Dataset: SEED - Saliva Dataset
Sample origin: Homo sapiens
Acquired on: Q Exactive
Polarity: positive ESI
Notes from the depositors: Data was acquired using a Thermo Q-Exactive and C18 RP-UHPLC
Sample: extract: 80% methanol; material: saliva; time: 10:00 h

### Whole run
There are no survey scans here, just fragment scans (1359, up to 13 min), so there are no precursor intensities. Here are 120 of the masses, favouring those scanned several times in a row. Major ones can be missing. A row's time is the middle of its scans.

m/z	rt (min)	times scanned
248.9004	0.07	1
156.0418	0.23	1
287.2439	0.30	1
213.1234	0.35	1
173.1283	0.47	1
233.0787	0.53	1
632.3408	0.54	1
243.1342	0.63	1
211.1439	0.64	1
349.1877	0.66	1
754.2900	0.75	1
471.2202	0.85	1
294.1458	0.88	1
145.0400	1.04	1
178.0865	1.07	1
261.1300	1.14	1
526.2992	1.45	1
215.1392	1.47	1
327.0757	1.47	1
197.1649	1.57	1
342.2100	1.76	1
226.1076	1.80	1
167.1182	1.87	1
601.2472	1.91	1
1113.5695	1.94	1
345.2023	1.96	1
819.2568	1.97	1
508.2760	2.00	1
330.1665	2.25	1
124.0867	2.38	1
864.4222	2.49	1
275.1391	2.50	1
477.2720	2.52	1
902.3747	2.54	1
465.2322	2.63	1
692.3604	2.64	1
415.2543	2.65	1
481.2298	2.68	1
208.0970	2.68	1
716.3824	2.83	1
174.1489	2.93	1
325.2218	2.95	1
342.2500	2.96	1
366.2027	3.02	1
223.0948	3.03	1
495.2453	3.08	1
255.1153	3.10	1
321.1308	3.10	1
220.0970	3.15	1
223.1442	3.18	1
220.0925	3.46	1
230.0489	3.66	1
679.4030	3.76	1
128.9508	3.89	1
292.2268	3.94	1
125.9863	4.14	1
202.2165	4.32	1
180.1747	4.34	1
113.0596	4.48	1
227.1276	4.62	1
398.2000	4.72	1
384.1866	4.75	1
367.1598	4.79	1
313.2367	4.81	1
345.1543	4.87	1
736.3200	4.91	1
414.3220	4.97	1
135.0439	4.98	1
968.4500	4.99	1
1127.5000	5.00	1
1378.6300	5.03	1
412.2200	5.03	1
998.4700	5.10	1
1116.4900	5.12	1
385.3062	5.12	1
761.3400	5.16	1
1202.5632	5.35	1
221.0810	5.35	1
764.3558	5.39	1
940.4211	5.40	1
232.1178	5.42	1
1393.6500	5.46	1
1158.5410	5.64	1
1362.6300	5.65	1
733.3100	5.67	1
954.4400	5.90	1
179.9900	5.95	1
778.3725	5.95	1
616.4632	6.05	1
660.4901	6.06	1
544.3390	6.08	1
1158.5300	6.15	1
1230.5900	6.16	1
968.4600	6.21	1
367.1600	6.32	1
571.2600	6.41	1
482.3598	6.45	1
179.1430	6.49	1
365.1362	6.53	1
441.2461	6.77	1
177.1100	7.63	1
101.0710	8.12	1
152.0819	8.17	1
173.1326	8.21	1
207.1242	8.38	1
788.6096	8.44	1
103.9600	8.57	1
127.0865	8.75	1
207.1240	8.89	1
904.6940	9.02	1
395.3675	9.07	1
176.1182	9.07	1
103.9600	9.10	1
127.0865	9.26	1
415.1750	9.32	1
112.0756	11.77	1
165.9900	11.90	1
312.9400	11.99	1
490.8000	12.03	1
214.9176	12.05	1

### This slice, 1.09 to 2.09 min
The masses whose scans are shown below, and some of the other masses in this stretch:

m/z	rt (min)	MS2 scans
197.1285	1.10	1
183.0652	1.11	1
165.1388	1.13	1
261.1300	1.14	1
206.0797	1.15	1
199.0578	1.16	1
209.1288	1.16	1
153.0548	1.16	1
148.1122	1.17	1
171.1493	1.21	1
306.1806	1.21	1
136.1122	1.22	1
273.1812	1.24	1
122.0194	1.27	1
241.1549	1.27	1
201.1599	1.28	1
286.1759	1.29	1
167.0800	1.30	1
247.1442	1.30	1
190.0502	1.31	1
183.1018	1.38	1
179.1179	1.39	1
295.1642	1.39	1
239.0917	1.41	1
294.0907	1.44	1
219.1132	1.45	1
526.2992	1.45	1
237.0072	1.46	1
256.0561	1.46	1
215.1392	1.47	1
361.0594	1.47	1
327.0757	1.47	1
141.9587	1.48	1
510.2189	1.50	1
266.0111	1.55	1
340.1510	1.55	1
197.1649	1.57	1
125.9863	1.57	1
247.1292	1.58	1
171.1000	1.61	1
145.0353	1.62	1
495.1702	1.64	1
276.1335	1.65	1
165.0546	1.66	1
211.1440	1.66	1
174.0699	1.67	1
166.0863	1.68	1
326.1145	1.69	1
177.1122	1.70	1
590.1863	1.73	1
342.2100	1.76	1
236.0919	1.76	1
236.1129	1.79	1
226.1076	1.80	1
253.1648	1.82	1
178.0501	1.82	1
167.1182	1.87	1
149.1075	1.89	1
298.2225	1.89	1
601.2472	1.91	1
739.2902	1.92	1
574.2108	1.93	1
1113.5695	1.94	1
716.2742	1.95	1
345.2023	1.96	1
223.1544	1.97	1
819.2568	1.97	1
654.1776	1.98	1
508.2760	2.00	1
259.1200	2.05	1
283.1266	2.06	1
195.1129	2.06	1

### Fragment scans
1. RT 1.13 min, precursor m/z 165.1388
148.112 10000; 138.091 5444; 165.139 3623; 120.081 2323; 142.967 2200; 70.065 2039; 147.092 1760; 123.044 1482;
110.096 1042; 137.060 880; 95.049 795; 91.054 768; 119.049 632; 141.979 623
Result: Ion formula C10H17N2+; adduct and structure open.
Peak formulas, by exact mass: 70.065 = C4H8N+ (C6H9N lost); 91.054 = C7H7+ (C3H10N2 lost); 110.096 = C7H12N+ (C3H5N lost); 120.081 = C8H10N+ (C2H7N lost); 148.112 = C10H14N+ (NH3 lost); 165.139 = C10H17N2+ (precursor)

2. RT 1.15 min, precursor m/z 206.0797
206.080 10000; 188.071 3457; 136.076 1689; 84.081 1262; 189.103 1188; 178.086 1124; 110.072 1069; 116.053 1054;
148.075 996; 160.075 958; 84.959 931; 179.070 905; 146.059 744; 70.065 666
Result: Neutral losses: HCN to 179.070, CH2O2 to 160.075, C2H4O2 to 146.059. Low-mass fragments fit 84.081 C5H10N+, 70.065 C4H8N+. Formula: undetermined. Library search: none.

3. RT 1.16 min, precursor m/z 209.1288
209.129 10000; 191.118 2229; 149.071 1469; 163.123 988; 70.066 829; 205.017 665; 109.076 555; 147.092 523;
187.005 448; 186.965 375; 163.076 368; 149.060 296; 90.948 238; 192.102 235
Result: Ion formula C11H17N2O2+; adduct and structure open.
Peak formulas, by exact mass: 70.066 = C4H8N+; 109.076 = C6H9N2+; 147.092 = C9H11N2+ (C2H6O2 lost); 149.060 = C9H9O2+ (C2H8N2 lost); 149.071 = C8H9N2O+ (C3H8O lost); 163.076 = C10H11O2+ (CH6N2 lost); 163.123 = C10H15N2+ (CH2O2 lost); 191.118 = C11H15N2O+ (H2O lost); 192.102 = C11H14NO2+ (NH3 lost); 209.129 = C11H17N2O2+ (precursor)

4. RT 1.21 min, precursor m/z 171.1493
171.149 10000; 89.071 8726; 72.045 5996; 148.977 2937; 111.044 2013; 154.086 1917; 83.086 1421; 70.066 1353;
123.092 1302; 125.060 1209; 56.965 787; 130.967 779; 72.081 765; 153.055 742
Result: Likely formula C9H18N2O ([M+H]+, ion C9H19N2O+).
Possible structures for C9H18N2O [M+H]+ (probability): 3-Cyclohexyl-1,1-dimethylurea, CN(C)C(=O)NC1CCCCC1 30%; other 70%
Peak formulas, by exact mass: 70.066 = C4H8N+; 72.045 = C3H6NO+ (C6H13N lost); 72.081 = C4H10N+ (C5H9NO lost); 83.086 = C6H11+ (C3H8N2O lost); 89.071 = C3H9N2O+ (C6H10 lost); 123.092 = C7H11N2+; 171.149 = C9H19N2O+ (precursor)

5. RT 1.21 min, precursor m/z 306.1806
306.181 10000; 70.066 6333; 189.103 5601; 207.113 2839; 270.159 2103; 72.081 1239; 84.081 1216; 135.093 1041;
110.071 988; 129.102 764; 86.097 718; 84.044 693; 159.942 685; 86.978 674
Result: Likely formula C16H23N3O3 ([M+H]+, ion C16H24N3O3+). A better scan would help confirm this.
Peak formulas, by exact mass: 70.066 = C4H8N+; 72.081 = C4H10N+; 84.044 = C4H6NO+; 84.081 = C5H10N+; 86.097 = C5H12N+; 110.071 = C5H8N3+; 129.102 = C6H13N2O+; 135.093 = C8H11N2+; 189.103 = C11H13N2O+; 207.113 = C11H15N2O2+ (C5H9NO lost); 270.159 = C16H20N3O+ (2 H2O lost); 306.181 = C16H24N3O3+ (precursor)

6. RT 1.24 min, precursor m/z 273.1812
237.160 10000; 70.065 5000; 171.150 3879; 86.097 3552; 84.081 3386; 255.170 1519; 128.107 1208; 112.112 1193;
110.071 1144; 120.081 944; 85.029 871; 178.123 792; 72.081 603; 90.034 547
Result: Likely formula C13H24N2O4 ([M+H]+, ion C13H25N2O4+).
Peak formulas, by exact mass: 70.065 = C4H8N+; 72.081 = C4H10N+; 84.081 = C5H10N+; 85.029 = C4H5O2+; 86.097 = C5H12N+; 90.034 = C6H4N+; 112.112 = C7H14N+; 120.081 = C8H10N+; 128.107 = C7H14NO+; 171.150 = C9H19N2O+; 178.123 = C11H16NO+; 237.160 = C13H21N2O2+ (2 H2O lost); 255.170 = C13H23N2O3+ (H2O lost)

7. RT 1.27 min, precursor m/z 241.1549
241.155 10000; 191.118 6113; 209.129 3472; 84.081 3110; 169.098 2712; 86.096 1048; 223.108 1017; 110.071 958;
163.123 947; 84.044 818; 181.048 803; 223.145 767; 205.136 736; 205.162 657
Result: Ion formula C12H21N2O3+; adduct and structure open.
Peak formulas, by exact mass: 84.044 = C4H6NO+; 84.081 = C5H10N+; 86.096 = C5H12N+; 163.123 = C10H15N2+ (C2H6O3 lost); 169.098 = C8H13N2O2+ (C4H8O lost); 191.118 = C11H15N2O+; 209.129 = C11H17N2O2+ (CH4O lost); 223.145 = C12H19N2O2+ (H2O lost); 241.155 = C12H21N2O3+ (precursor)

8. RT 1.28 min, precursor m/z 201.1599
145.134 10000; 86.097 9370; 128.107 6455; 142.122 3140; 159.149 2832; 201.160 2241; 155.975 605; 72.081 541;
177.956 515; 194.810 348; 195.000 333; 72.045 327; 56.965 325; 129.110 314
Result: C10H20N2O2, [M+H]+, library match (level 2). SMILES CCC(=O)NCCCCCNC(C)=O.
Peak formulas, by exact mass: 72.045 = C3H6NO+; 72.081 = C4H10N+; 86.097 = C5H12N+; 128.107 = C7H14NO+ (C3H7NO lost); 142.122 = C8H16NO+ (piece *CCCCCNC(=O)CC); 145.134 = C7H17N2O+ (piece *NCCCCCNC(C)=O); 159.149 = C8H19N2O+ (C2H2O lost); 201.160 = C10H21N2O2+ (precursor)

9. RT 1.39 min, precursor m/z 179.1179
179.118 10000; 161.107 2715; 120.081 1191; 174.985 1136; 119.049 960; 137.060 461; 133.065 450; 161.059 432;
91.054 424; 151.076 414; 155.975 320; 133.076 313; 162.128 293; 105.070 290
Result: Ion formula C10H15N2O+; adduct and structure open.
Peak formulas, by exact mass: 91.054 = C7H7+ (C3H8N2O lost); 105.070 = C8H9+ (C2H6N2O lost); 119.049 = C8H7O+ (C2H8N2 lost); 120.081 = C8H10N+ (C2H5NO lost); 133.065 = C9H9O+ (CH6N2 lost); 133.076 = C8H9N2+ (C2H6O lost); 161.107 = C10H13N2+ (H2O lost); 179.118 = C10H15N2O+ (precursor)

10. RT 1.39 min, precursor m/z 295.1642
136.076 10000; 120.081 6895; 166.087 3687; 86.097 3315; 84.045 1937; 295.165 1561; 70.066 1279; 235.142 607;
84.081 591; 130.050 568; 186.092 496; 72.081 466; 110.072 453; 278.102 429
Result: C15H22N2O4, [M+H]+: H-Tyr-Leu-OH or an isomer (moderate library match). CC(C)CC(NC(=O)C(N)Cc1ccc(O)cc1)C(=O)O. (Organic acids and derivatives / Carboxylic acids and derivatives).
Peak formulas, by exact mass: 70.066 = C4H8N+; 72.081 = C4H10N+; 84.045 = C4H6NO+; 84.081 = C5H10N+; 86.097 = C5H12N+; 120.081 = C8H10N+; 136.076 = C8H10NO+; 166.087 = C9H12NO2+; 295.165 = C15H23N2O4+ (precursor)

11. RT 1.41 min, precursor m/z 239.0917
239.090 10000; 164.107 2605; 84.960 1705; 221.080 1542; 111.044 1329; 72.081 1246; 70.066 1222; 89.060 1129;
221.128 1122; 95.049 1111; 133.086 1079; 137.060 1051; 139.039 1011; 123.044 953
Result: Neutral losses: H2O to 221.080. Low-mass fragments fit 139.039 C7H7O3+, 133.086 C6H13O3+, 123.044 C7H7O2+, 111.044 C6H7O2+, 95.049 C6H7O+, 89.060 C4H9O2+, 72.081 C4H10N+, 70.066 C4H8N+. Formula: undetermined. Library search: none.

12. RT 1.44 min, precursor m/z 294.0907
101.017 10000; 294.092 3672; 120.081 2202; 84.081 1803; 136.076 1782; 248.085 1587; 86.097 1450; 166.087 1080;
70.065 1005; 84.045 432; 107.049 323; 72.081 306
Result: Likely formula C13H15N3O3S ([M+H]+, ion C13H16N3O3S+).
Possible structures for C13H15N3O3S [M+H]+ (probability): NC1=NC(C(=O)NC(Cc2ccccc2)C(=O)O)CS1 (in silico) 21%; other 79%
Peak formulas, by exact mass: 70.065 = C4H8N+; 84.045 = C4H6NO+; 84.081 = C5H10N+; 86.097 = C5H12N+; 101.017 = C3H5N2S+; 120.081 = C8H10N+; 136.076 = C8H10NO+; 166.087 = C9H12NO2+; 248.085 = C12H14N3OS+ (CH2O2 lost); 294.092 = C13H16N3O3S+ (precursor)

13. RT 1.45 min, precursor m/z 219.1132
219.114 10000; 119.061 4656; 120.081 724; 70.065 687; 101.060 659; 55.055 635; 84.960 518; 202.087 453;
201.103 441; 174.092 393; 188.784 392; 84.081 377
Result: Likely formula C12H14N2O2 ([M+H]+, ion C12H15N2O2+).
Possible structures for C12H14N2O2 [M+H]+ (probability): 5-(benzimidazol-1-yl)pentanoic acid, O=C(O)CCCCn1cnc2ccccc21 18%; other 82%
Peak formulas, by exact mass: 55.055 = C4H7+; 70.065 = C4H8N+; 84.081 = C5H10N+; 101.060 = C5H9O2+; 119.061 = C7H7N2+; 120.081 = C8H10N+ (C4H5NO2 lost); 174.092 = C11H12NO+ (CH3NO lost); 201.103 = C12H13N2O+ (H2O lost); 202.087 = C12H12NO2+ (NH3 lost); 219.114 = C12H15N2O2+ (precursor)

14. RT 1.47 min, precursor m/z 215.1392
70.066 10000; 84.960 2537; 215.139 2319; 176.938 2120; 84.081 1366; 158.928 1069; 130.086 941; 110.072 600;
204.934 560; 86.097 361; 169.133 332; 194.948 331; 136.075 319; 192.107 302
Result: Likely formula C10H18N2O3 ([M+H]+, ion C10H19N2O3+). Class: Carboxylic acids and derivatives.
Possible structures for C10H18N2O3 [M+H]+ (probability): H-Pro-Val-OH, CC(C)C(NC(=O)C1CCCN1)C(=O)O 23%; other 77%
Peak formulas, by exact mass: 70.066 = C4H8N+; 84.081 = C5H10N+; 130.086 = C6H12NO2+ (C4H7NO lost); 215.139 = C10H19N2O3+ (precursor)

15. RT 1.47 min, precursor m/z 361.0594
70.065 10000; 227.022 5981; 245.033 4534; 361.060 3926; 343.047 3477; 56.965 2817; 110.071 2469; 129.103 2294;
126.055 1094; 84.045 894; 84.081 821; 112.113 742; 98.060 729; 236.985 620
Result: Low-mass fragments fit 129.103 C6H13N2O+, 126.055 C6H8NO2+, 112.113 C7H14N+, 110.071 C5H8N3+, 98.060 C5H8NO+, 84.081 C5H10N+, 84.045 C4H6NO+, 70.065 C4H8N+. Tentative formulas, best first: C16H14N2O6P+ 0.18. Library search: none.

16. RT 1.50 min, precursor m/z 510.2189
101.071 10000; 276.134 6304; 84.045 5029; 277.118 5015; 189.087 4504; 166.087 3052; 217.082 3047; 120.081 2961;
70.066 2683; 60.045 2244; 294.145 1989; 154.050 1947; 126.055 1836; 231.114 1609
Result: Likely formula C22H31N5O9 ([M+H]+, ion C22H32N5O9+). Class: Polypeptides.
Possible structures for C22H31N5O9 [M+H]+ (probability): NC(=O)CCC(NC(=O)C(CCC(=O)O)NC(=O)C(N)CO)C(=O)NC(Cc1ccccc1)C(=O)O (in silico) 17%; other 83%
Peak formulas, by exact mass: 60.045 = C2H6NO+; 70.066 = C4H8N+; 84.045 = C4H6NO+; 101.071 = C4H9N2O+; 120.081 = C8H10N+; 126.055 = C6H8NO2+; 154.050 = C7H8NO3+; 166.087 = C9H12NO2+; 189.087 = C7H13N2O4+; 217.082 = C8H13N2O5+; 231.114 = C13H15N2O2+; 276.134 = C14H18N3O3+; 277.118 = C14H17N2O4+; 294.145 = C14H20N3O4+

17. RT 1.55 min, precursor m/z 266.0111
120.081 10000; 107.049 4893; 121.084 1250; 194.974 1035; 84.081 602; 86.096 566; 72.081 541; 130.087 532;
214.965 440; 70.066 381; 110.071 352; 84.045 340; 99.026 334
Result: Low-mass fragments fit 107.049 C7H7O+. Formula: undetermined. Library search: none.

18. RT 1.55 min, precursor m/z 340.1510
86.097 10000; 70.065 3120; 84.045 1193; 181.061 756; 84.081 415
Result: Best ion formula, uncertain: C15H22N3O6+.
Peak formulas, by exact mass: 70.065 = C4H8N+; 84.045 = C4H6NO+; 84.081 = C5H10N+; 86.097 = C5H12N+; 181.061 = C8H9N2O3+

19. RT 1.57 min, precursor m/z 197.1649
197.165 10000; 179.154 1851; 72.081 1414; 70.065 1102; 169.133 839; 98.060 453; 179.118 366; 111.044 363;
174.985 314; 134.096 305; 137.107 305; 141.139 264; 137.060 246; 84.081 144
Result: Ion formula C11H21N2O+; adduct and structure open.
Peak formulas, by exact mass: 70.065 = C4H8N+; 72.081 = C4H10N+; 84.081 = C5H10N+; 98.060 = C5H8NO+ (C6H13N lost); 134.096 = C9H12N+; 137.107 = C8H13N2+ (C3H8O lost); 141.139 = C8H17N2+ (C3H4O lost); 169.133 = C9H17N2O+ (C2H4 lost); 179.154 = C11H19N2+ (H2O lost); 197.165 = C11H21N2O+ (precursor)

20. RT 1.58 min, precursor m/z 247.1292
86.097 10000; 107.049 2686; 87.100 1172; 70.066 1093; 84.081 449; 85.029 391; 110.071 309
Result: Likely formula C10H18N2O5 ([M+H]+, ion C10H19N2O5+). Class: Carboxylic acids and derivatives.
Possible structures for C10H18N2O5 [M+H]+ (probability): Ile-Asp, CCC(C)C(N)C(=O)NC(CC(=O)O)C(=O)O 46%; Leu-Asp, CC(C)CC(N)C(=O)NC(CC(=O)O)C(=O)O 6%; other 48%
Peak formulas, by exact mass: 70.066 = C4H8N+; 84.081 = C5H10N+; 86.097 = C5H12N+; 107.049 = C7H7O+

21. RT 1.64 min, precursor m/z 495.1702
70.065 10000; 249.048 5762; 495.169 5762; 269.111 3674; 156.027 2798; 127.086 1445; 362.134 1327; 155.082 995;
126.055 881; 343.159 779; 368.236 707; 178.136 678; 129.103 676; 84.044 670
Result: Low-mass fragments fit 155.082 C7H11N2O2+, 129.103 C6H13N2O+, 84.044 C4H6NO+, 70.065 C4H8N+. Formula: undetermined. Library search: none.

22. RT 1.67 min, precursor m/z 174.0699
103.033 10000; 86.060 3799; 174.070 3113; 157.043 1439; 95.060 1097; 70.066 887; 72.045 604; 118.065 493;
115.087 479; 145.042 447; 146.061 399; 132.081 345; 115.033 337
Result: Formula only (level 4): C6H11N3OS, [M+H]+.
Peak formulas, by exact mass: 70.066 = C4H8N+; 72.045 = C3H6NO+; 86.060 = C4H8NO+ (C2H4N2S lost); 95.060 = C5H7N2+ (CH5NOS lost); 103.033 = C3H7N2S+ (C3H5NO lost); 115.087 = C5H11N2O+ (CHNS lost); 157.043 = C6H9N2OS+ (NH3 lost); 174.070 = C6H12N3OS+ (precursor)

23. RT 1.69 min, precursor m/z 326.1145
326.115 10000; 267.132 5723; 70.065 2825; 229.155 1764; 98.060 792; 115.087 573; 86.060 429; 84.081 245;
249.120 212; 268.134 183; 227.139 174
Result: Low-mass fragments fit 115.087 C5H11N2O+, 98.060 C5H8NO+, 86.060 C4H8NO+, 70.065 C4H8N+. Tentative formulas, best first: C12H21N3NaO4S+ 0.16. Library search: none.

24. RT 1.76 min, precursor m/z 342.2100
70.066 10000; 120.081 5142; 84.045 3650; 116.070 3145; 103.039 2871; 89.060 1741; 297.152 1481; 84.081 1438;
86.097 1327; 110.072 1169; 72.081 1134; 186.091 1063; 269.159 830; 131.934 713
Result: Neutral losses: C2H7N to 297.152. Tentative formulas, best first: C18H32NO3S+ 0.90. The first would be C18H31NO3S as [M+H]+. Assuming C18H32NO3S+: assigned product ions: 297.152 C16H25O3S+, 186.091 C12H12NO+, 120.081 C8H10N+, 116.070 C5H10NO2+, 103.039 C4H7O3+, 86.097 C5H12N+, 84.081 C5H10N+, 84.045 C4H6NO+, 72.081 C4H10N+, 70.066 C4H8N+. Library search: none.

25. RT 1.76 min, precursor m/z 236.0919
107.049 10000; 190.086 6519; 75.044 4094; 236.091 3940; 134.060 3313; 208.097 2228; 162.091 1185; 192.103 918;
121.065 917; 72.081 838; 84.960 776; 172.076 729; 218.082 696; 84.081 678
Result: Ion formula C12H14NO4+; adduct and structure open.
Peak formulas, by exact mass: 72.081 = C4H10N+; 75.044 = C3H7O2+; 84.081 = C5H10N+; 107.049 = C7H7O+; 121.065 = C8H9O+; 134.060 = C8H8NO+; 162.091 = C10H12NO+ (C2H2O3 lost); 172.076 = C11H10NO+ (CH2O2 + H2O lost); 190.086 = C11H12NO2+ (CH2O2 lost); 192.103 = C11H14NO2+ (CO2 lost); 208.097 = C11H14NO3+ (CO lost); 218.082 = C12H12NO3+ (H2O lost); 236.091 = C12H14NO4+ (precursor)

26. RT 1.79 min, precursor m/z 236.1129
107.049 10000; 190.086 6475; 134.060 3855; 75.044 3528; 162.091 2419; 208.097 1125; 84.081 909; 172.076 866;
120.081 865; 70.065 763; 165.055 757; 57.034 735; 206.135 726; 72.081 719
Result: Low-mass fragments fit 84.081 C5H10N+, 75.044 C3H7O2+, 72.081 C4H10N+, 70.065 C4H8N+, 57.034 C3H5O+. Formula: undetermined. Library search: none.

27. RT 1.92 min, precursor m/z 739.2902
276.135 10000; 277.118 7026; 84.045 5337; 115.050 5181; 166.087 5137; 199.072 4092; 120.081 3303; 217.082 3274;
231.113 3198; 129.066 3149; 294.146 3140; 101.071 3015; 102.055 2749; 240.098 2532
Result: Likely formula C30H42N8O14 ([M+H]+, ion C30H43N8O14+).
Peak formulas, by exact mass: 84.045 = C4H6NO+; 101.071 = C4H9N2O+; 102.055 = C4H8NO2+; 115.050 = C4H7N2O2+; 120.081 = C8H10N+; 129.066 = C5H9N2O2+; 166.087 = C9H12NO2+; 199.072 = C8H11N2O4+; 217.082 = C8H13N2O5+; 231.113 = C13H15N2O2+; 240.098 = C10H14N3O4+; 276.135 = C14H18N3O3+

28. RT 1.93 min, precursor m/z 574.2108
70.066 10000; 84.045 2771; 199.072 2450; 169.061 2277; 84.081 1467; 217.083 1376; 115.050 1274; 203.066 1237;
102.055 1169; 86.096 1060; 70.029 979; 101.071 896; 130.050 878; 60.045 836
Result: Low-mass fragments fit 169.061 C7H9N2O3+, 130.050 C5H8NO3+, 115.050 C4H7N2O2+, 102.055 C4H8NO2+, 101.071 C4H9N2O+, 86.096 C5H12N+, 84.081 C5H10N+, 84.045 C4H6NO+, 70.066 C4H8N+, 70.029 C3H4NO+, 60.045 C2H6NO+. Formula: undetermined. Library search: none.

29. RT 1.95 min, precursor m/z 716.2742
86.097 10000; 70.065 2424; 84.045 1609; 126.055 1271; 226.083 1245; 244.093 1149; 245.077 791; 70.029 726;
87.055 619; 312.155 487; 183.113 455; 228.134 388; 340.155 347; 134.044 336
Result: Low-mass fragments fit 126.055 C6H8NO2+, 87.055 C3H7N2O+, 86.097 C5H12N+, 84.045 C4H6NO+, 70.065 C4H8N+, 70.029 C3H4NO+. Tentative formulas, best first: C27H46N3O19+ 0.10. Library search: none.

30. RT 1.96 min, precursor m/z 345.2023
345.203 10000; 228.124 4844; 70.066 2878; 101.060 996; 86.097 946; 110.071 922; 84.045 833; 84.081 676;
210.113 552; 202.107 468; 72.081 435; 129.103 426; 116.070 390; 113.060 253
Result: C16H29N2O6+ fits the precursor's mass; [M+H]+ of C16H28N2O6. Structure not assigned.
Peak formulas, by exact mass: 70.066 = C4H8N+; 72.081 = C4H10N+; 84.045 = C4H6NO+; 84.081 = C5H10N+; 86.097 = C5H12N+; 101.060 = C5H9O2+; 113.060 = C6H9O2+; 116.070 = C5H10NO2+; 129.103 = C6H13N2O+; 202.107 = C9H16NO4+; 210.113 = C11H16NO3+; 228.124 = C11H18NO4+; 345.203 = C16H29N2O6+ (precursor)

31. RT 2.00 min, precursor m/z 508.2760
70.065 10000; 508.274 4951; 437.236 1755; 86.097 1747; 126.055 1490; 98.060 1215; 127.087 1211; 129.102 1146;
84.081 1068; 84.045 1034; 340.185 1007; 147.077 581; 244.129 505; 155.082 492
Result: Low-mass fragments fit 147.077 C5H11N2O3+, 129.102 C6H13N2O+, 127.087 C6H11N2O+, 126.055 C6H8NO2+, 98.060 C5H8NO+, 86.097 C5H12N+, 84.081 C5H10N+, 84.045 C4H6NO+, 70.065 C4H8N+. Formula: undetermined. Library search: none.

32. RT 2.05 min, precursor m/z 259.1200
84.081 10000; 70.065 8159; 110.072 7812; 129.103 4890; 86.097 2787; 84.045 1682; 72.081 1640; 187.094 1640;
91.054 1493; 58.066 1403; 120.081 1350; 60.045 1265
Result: Low-mass fragments fit 129.103 C6H13N2O+, 120.081 C8H10N+, 110.072 C5H8N3+, 91.054 C7H7+, 86.097 C5H12N+, 84.081 C5H10N+, 84.045 C4H6NO+, 72.081 C4H10N+, 70.065 C4H8N+, 60.045 C2H6NO+, 58.066 C3H8N+. Tentative formulas, best first: C13H15N4O2+ 0.25. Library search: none.

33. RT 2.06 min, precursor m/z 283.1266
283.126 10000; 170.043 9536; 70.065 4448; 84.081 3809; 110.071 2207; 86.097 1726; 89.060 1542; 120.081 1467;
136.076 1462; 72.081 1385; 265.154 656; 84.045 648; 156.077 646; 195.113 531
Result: Likely formula C11H20N2O5 ([M+Na]+, ion C11H20N2NaO5+).
Possible structures for C11H20N2O5 [M+Na]+ (probability): Isoleucylglutamate, CCC(C)C(N)C(=O)NC(CCC(=O)O)C(=O)O 9%; Leu-Glu, CC(C)CC(N)C(=O)NC(CCC(=O)O)C(=O)O 5%; other 86%
Peak formulas, by exact mass: 70.065 = C4H8N+; 72.081 = C4H10N+; 84.045 = C4H6NO+; 84.081 = C5H10N+; 86.097 = C5H12N+; 89.060 = C4H9O2+; 120.081 = C8H10N+; 136.076 = C8H10NO+; 170.043 = C5H9NNaO4+; 195.113 = C10H15N2O2+; 283.126 = C11H20N2NaO5+ (precursor)

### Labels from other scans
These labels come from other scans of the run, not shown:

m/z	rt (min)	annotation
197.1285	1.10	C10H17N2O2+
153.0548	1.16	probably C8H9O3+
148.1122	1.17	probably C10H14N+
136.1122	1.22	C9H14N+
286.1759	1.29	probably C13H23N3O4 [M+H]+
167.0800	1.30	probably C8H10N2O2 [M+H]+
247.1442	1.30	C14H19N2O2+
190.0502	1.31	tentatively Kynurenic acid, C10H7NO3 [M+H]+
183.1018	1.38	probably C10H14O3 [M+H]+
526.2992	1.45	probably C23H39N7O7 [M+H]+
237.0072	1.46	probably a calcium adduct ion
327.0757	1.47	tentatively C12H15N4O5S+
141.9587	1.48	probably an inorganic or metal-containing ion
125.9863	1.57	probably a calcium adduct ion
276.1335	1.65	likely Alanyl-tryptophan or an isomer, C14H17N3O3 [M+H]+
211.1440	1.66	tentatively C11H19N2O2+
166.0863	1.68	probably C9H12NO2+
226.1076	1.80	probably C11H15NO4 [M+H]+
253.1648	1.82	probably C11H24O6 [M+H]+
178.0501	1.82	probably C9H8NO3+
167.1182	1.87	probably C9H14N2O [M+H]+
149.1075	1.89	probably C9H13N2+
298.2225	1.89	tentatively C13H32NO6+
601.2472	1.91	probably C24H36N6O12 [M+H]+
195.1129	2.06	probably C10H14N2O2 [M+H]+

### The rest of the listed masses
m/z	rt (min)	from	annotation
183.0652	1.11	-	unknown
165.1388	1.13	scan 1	C10H17N2+
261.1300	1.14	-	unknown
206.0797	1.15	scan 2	unknown
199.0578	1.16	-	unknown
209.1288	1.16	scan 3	C11H17N2O2+
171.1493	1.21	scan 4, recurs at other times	probably C9H18N2O [M+H]+ (perhaps background, or a peak's tail)
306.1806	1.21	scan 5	probably C16H23N3O3 [M+H]+
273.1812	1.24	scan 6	probably C13H24N2O4 [M+H]+
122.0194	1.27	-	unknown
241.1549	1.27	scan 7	C12H21N2O3+
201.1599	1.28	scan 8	putatively CCC(=O)NCCCCCNC(C)=O, C10H20N2O2 [M+H]+
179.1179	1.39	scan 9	C10H15N2O+
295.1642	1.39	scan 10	tentatively H-Tyr-Leu-OH or an isomer, C15H22N2O4 [M+H]+
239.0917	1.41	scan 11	unknown
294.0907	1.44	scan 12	probably C13H15N3O3S [M+H]+
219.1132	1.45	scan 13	probably C12H14N2O2 [M+H]+
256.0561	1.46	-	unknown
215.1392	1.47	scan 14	probably C10H18N2O3 [M+H]+
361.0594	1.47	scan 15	unknown
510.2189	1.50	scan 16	probably C22H31N5O9 [M+H]+
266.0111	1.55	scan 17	unknown
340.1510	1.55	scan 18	tentatively C15H22N3O6+
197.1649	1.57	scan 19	C11H21N2O+
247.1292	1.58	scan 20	probably C10H18N2O5 [M+H]+
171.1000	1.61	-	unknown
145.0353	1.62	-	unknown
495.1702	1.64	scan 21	unknown
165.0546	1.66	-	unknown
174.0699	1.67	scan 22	probably C6H11N3OS [M+H]+
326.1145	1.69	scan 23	unknown
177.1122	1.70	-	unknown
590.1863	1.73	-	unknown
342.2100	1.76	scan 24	unknown
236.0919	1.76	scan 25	C12H14NO4+
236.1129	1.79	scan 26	unknown
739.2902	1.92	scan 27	probably C30H42N8O14 [M+H]+
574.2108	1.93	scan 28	unknown
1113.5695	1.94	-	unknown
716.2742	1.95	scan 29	unknown
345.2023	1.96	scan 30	probably C16H28N2O6 [M+H]+
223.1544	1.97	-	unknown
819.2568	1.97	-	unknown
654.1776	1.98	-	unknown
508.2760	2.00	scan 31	unknown
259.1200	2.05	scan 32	unknown
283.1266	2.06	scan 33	probably C11H20N2O5 [M+Na]+